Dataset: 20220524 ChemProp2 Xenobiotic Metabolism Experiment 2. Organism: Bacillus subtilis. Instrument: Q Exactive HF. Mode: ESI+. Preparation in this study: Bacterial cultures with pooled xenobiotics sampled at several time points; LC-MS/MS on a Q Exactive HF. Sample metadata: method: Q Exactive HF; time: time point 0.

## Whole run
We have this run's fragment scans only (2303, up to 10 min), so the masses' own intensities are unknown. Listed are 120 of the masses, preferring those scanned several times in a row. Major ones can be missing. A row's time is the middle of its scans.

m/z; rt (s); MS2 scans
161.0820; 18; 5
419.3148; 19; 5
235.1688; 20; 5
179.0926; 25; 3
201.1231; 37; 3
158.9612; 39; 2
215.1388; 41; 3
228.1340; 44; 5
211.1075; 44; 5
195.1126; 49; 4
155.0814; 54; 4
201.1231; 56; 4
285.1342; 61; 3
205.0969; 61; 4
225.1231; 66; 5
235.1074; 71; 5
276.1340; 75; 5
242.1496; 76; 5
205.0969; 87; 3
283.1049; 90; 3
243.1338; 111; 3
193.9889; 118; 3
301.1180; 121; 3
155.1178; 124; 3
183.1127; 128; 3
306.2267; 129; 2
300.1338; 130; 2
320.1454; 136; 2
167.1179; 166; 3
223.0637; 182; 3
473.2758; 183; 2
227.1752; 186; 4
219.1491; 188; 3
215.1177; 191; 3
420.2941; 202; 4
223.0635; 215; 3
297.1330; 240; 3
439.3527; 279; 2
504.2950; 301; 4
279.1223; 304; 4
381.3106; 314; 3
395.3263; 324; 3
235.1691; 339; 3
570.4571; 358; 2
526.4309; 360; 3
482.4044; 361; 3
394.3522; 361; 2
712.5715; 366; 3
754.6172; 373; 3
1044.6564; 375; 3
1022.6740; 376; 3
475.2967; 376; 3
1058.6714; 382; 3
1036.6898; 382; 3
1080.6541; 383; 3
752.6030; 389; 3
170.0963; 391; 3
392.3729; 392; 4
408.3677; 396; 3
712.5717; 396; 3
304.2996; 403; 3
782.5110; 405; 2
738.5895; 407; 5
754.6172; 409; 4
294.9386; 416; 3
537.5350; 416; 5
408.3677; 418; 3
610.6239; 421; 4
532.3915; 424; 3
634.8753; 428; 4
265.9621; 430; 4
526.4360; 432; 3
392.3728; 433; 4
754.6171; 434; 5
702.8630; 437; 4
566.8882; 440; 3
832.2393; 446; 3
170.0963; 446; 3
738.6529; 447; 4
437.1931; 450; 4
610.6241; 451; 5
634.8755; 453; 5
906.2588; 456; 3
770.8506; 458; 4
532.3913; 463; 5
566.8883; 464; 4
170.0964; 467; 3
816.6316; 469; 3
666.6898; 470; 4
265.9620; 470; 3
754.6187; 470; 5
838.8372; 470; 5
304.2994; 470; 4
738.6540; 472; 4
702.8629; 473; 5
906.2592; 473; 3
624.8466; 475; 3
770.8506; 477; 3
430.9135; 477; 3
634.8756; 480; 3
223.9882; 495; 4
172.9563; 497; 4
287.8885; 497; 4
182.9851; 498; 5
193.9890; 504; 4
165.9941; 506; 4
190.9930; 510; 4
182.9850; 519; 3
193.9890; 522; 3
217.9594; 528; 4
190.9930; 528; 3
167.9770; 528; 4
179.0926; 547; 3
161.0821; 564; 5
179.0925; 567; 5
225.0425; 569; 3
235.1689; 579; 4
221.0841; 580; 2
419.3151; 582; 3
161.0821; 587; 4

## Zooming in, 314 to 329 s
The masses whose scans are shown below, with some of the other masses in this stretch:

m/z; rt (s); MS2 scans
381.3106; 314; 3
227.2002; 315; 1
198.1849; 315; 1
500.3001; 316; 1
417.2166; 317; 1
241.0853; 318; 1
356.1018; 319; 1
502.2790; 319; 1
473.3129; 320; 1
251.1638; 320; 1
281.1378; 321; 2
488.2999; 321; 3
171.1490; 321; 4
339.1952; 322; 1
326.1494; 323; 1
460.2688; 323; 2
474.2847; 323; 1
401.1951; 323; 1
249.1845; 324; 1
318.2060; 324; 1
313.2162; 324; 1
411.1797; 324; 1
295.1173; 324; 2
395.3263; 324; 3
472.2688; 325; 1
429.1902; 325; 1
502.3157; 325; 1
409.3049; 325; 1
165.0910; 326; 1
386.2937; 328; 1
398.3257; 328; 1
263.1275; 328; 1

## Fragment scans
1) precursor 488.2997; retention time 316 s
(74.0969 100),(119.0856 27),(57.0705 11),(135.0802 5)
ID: Ion formula probably C28H42NO6+. A better scan would help confirm this. Estimated probability 0.72.
Annotated peaks: 57.0705: C4H9+; 74.0969: C4H12N+; 119.0856: C9H11+; 135.0802: C9H11O+

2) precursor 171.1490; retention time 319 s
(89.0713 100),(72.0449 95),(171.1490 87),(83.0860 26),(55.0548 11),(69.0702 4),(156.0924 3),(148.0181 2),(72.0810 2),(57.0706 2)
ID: C9H19N2O+; most likely C9H18N2O as [M+H]+. No structure assigned. Estimated probability 0.90.
Ranked candidates for C9H18N2O [M+H]+: 3-Cyclohexyl-1,1-dimethylurea, CN(C)C(=O)NC1CCCCC1 0.28; none of these 0.72
Annotated peaks: 55.0548: C4H7+; 69.0702: C5H9+; 72.0449: C3H6NO+ (C6H13N lost); 83.0860: C6H11+ (C3H8N2O lost); 89.0713: C3H9N2O+ (C6H10 lost); 171.1490: C9H19N2O+ precursor

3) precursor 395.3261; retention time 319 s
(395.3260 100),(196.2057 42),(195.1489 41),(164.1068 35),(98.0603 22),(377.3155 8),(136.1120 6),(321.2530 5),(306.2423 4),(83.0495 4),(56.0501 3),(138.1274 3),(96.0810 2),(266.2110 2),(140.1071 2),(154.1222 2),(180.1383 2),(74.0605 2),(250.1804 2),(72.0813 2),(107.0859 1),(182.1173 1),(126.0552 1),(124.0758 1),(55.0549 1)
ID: Ion formula C23H43N2O3+; adduct and structure open. Estimated probability 0.98.
Ranked candidates for C23H42N2O3 [M+H]+: CN1C(=O)C2(CC(C)(C)N(O)C(C)(C)C2)OC12CCCCCCCCCCC2 (in silico) 0.12; none of these 0.88
Annotated peaks: 56.0501: C3H6N+; 74.0605: C3H8NO+; 83.0495: C5H7O+; 96.0810: C6H10N+; 98.0603: C5H8NO+; 136.1120: C9H14N+; 138.1274: C9H16N+; 140.1071: C8H14NO+; 154.1222: C9H16NO+; 164.1068: C10H14NO+; 180.1383: C11H18NO+; 195.1489: C11H19N2O+; 196.2057: C13H26N+; 250.1804: C15H24NO2+; 266.2110: C16H28NO2+; 306.2423: C19H32NO2+ (C4H11NO lost); 321.2530: C19H33N2O2+ (C4H10O lost); 377.3155: C23H41N2O2+ (H2O lost); 395.3260: C23H43N2O3+ precursor

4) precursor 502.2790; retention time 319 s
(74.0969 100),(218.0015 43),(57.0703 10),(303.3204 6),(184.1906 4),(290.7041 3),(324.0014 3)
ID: Small ions: 74.0969 C4H12N+, 57.0703 C4H9+. No confident formula. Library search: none.

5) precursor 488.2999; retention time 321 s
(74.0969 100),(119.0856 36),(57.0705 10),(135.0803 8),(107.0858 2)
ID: Ion formula probably C28H42NO6+. A better scan would help confirm this. Estimated probability 0.72.
Annotated peaks: 57.0705: C4H9+; 74.0969: C4H12N+; 119.0856: C9H11+; 135.0803: C9H11O+

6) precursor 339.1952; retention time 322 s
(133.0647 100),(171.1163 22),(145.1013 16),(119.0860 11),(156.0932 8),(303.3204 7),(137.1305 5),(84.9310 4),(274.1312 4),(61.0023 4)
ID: Ion formula C22H27O3+; adduct and structure open. Estimated probability 1.00. Likely class: Benzene and substituted derivatives.
Annotated peaks: 119.0860: C9H11+; 133.0647: C9H9O+; 145.1013: C11H13+; 171.1163: C13H15+

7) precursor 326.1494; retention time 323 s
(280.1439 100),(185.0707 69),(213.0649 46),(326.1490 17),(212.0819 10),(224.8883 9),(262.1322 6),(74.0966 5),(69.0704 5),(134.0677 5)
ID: C18H20N3O3+; most likely C18H19N3O3 as [M+H]+. No structure assigned. Estimated probability 0.99.
Ranked candidates for C18H19N3O3 [M+H]+: CCC(C)C(NC(=O)c1cc2c(cn1)[nH]c1ccccc12)C(=O)O 0.05; CC(C)CC(NC(=O)c1nccc2c1[nH]c1ccccc12)C(=O)O (in silico) 0.04; CC(C)CC(NC(=O)c1cc2c(cn1)[nH]c1ccccc12)C(=O)O 0.03; none of these 0.88
Annotated peaks: 69.0704: C5H9+; 74.0966: C4H12N+; 185.0707: C11H9N2O+; 212.0819: C12H10N3O+; 280.1439: C17H18N3O+ (CH2O2 lost); 326.1490: C18H20N3O3+ precursor

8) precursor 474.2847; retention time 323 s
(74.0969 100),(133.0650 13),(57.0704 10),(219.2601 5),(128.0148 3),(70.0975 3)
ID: Tentative formulas, best first: C27H40NO6+ 0.80. Assuming C27H40NO6+: assigned ions: 133.0650 C9H9O+, 74.0969 C4H12N+, 57.0704 C4H9+. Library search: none.

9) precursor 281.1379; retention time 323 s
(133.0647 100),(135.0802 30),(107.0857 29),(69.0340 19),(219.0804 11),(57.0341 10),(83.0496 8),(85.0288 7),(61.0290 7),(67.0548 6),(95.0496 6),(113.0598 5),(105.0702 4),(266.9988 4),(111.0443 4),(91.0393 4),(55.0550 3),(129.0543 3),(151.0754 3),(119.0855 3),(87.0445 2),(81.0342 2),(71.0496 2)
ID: Ion formula C15H21O5+; adduct and structure open. Estimated probability 0.99.
Annotated peaks: 57.0341: C3H5O+; 61.0290: C2H5O2+; 67.0548: C5H7+; 69.0340: C4H5O+; 83.0496: C5H7O+; 85.0288: C4H5O2+; 95.0496: C6H7O+; 105.0702: C8H9+; 107.0857: C8H11+; 113.0598: C6H9O2+; 133.0647: C9H9O+; 135.0802: C9H11O+

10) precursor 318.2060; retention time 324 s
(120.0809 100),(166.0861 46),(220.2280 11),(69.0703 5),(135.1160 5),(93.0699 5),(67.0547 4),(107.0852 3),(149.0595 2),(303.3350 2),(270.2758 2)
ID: Ion formula C19H28NO3+; adduct and structure open. Estimated probability 1.00. Likely class: Carboxylic acids and derivatives.
Annotated peaks: 69.0703: C5H9+; 93.0699: C7H9+; 120.0809: C8H10N+; 135.1160: C10H15+; 166.0861: C9H12NO2+

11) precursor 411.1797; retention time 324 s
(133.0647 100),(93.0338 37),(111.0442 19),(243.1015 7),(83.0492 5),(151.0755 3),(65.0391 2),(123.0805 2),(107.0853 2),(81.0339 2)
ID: Ion formula probably C24H27O6+. Estimated probability 0.76.
Annotated peaks: 83.0492: C5H7O+; 93.0338: C6H5O+; 111.0442: C6H7O2+; 133.0647: C9H9O+; 243.1015: C15H15O3+

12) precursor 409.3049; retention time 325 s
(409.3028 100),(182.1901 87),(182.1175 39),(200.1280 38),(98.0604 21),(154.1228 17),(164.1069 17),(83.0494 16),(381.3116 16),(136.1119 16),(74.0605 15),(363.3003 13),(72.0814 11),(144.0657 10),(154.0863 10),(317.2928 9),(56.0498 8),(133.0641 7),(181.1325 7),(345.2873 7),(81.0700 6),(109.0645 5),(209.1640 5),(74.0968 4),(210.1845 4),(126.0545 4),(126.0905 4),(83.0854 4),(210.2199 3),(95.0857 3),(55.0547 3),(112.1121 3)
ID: Precursor loses CO to 381.3116, CH2O2 to 363.3003. Tentative formulas, best first: C23H41N2O4+ 0.72. If right, neutral C23H40N2O4, [M+H]+. Assuming C23H41N2O4+: fragments: 381.3116 C22H41N2O3+, 363.3003 C22H39N2O2+, 210.1845 C13H24NO+, 209.1640 C12H21N2O+, 200.1280 C10H18NO3+, 182.1901 C12H24N+, 182.1175 C10H16NO2+, 164.1069 C10H14NO+, 154.1228 C9H16NO+, 154.0863 C8H12NO2+, 144.0657 C6H10NO3+, 136.1119 C9H14N+, 133.0641 C9H9O+, 126.0905 C7H12NO+, 126.0545 C6H8NO2+, 109.0645 C7H9O+, 98.0604 C5H8NO+, 83.0854 C6H11+, 83.0494 C5H7O+, 81.0700 C6H9+, 74.0968 C4H12N+, 74.0605 C3H8NO+, 72.0814 C4H10N+, 56.0498 C3H6N+. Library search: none.

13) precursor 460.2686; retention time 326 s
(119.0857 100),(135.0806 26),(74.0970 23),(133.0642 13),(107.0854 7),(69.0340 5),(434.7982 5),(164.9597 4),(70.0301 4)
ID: Small ions: 135.0806 C9H11O+, 119.0857 C9H11+, 107.0854 C8H11+. Tentative formulas, best first: C26H38NO6+ 0.44. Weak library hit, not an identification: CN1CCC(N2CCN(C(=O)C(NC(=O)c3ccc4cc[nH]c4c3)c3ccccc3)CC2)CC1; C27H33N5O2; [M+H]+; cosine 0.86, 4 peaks.

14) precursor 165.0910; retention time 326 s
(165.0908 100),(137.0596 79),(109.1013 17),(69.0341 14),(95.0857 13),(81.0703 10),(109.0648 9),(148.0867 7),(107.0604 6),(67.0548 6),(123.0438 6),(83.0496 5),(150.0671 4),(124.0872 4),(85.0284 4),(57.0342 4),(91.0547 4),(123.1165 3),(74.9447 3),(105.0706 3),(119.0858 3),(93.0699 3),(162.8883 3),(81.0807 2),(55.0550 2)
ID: Ion formula C10H13O2+; adduct and structure open. Estimated probability 1.00.
Annotated peaks: 57.0342: C3H5O+; 67.0548: C5H7+ (C5H6O2 lost); 69.0341: C4H5O+ (C6H8O lost); 81.0703: C6H9+ (C4H4O2 lost); 83.0496: C5H7O+ (C5H6O lost); 85.0284: C4H5O2+ (C6H8 lost); 91.0547: C7H7+ (C3H6O2 lost); 95.0857: C7H11+ (C3H2O2 lost); 105.0706: C8H9+ (C2H4O2 lost); 109.0648: C7H9O+ (C3H4O lost); 109.1013: C8H13+ (C2O2 lost); 123.0438: C7H7O2+ (C3H6 lost); 137.0596: C8H9O2+ (C2H4 lost); 165.0908: C10H13O2+ precursor

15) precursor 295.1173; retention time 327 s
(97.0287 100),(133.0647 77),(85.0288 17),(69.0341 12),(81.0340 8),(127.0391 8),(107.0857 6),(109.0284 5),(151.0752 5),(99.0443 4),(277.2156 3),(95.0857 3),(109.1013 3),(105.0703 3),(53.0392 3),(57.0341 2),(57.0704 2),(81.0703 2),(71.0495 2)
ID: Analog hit: 4,6-O-Benzylidene-D-glucopyranose | OC1OC2COC(c3ccccc3)OC2C(O)C1O | [M+H]+ | delta +26.0157 | +C2H2. That gives C15H18O6 ([M+H]+). The formula is firmer than the structure.
Annotated peaks: 57.0341: C3H5O+; 69.0341: C4H5O+; 81.0340: C5H5O+; 85.0288: C4H5O2+; 97.0287: C5H5O2+; 99.0443: C5H7O2+; 105.0703: C8H9+; 127.0391: C6H7O3+; 133.0647: C9H9O+

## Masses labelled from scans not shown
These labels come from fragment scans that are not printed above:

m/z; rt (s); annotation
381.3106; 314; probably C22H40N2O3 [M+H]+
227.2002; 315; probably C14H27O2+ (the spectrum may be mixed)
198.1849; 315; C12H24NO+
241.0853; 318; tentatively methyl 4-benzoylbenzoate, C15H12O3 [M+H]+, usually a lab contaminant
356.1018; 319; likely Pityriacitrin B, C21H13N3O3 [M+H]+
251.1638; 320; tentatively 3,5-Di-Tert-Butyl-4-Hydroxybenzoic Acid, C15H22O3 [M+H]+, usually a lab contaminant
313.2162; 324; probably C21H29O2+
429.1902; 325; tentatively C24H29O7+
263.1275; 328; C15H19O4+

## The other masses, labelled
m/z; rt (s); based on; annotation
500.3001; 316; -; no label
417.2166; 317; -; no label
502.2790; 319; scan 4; no label
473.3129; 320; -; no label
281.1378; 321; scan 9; C15H21O5+
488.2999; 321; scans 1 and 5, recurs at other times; tentatively C28H42NO6+ (perhaps background, or a peak's tail)
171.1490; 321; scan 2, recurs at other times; probably C9H18N2O [M+H]+ (perhaps background, or a peak's tail)
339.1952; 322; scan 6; C22H27O3+
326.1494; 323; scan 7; probably C18H19N3O3 [M+H]+
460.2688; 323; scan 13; no label
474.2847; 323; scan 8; no label
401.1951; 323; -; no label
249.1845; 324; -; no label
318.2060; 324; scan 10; C19H28NO3+
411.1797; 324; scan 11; tentatively C24H27O6+
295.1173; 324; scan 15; probably C15H18O6 [M+H]+
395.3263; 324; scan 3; C23H43N2O3+
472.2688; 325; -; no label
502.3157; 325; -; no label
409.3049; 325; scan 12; no label
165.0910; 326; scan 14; C10H13O2+
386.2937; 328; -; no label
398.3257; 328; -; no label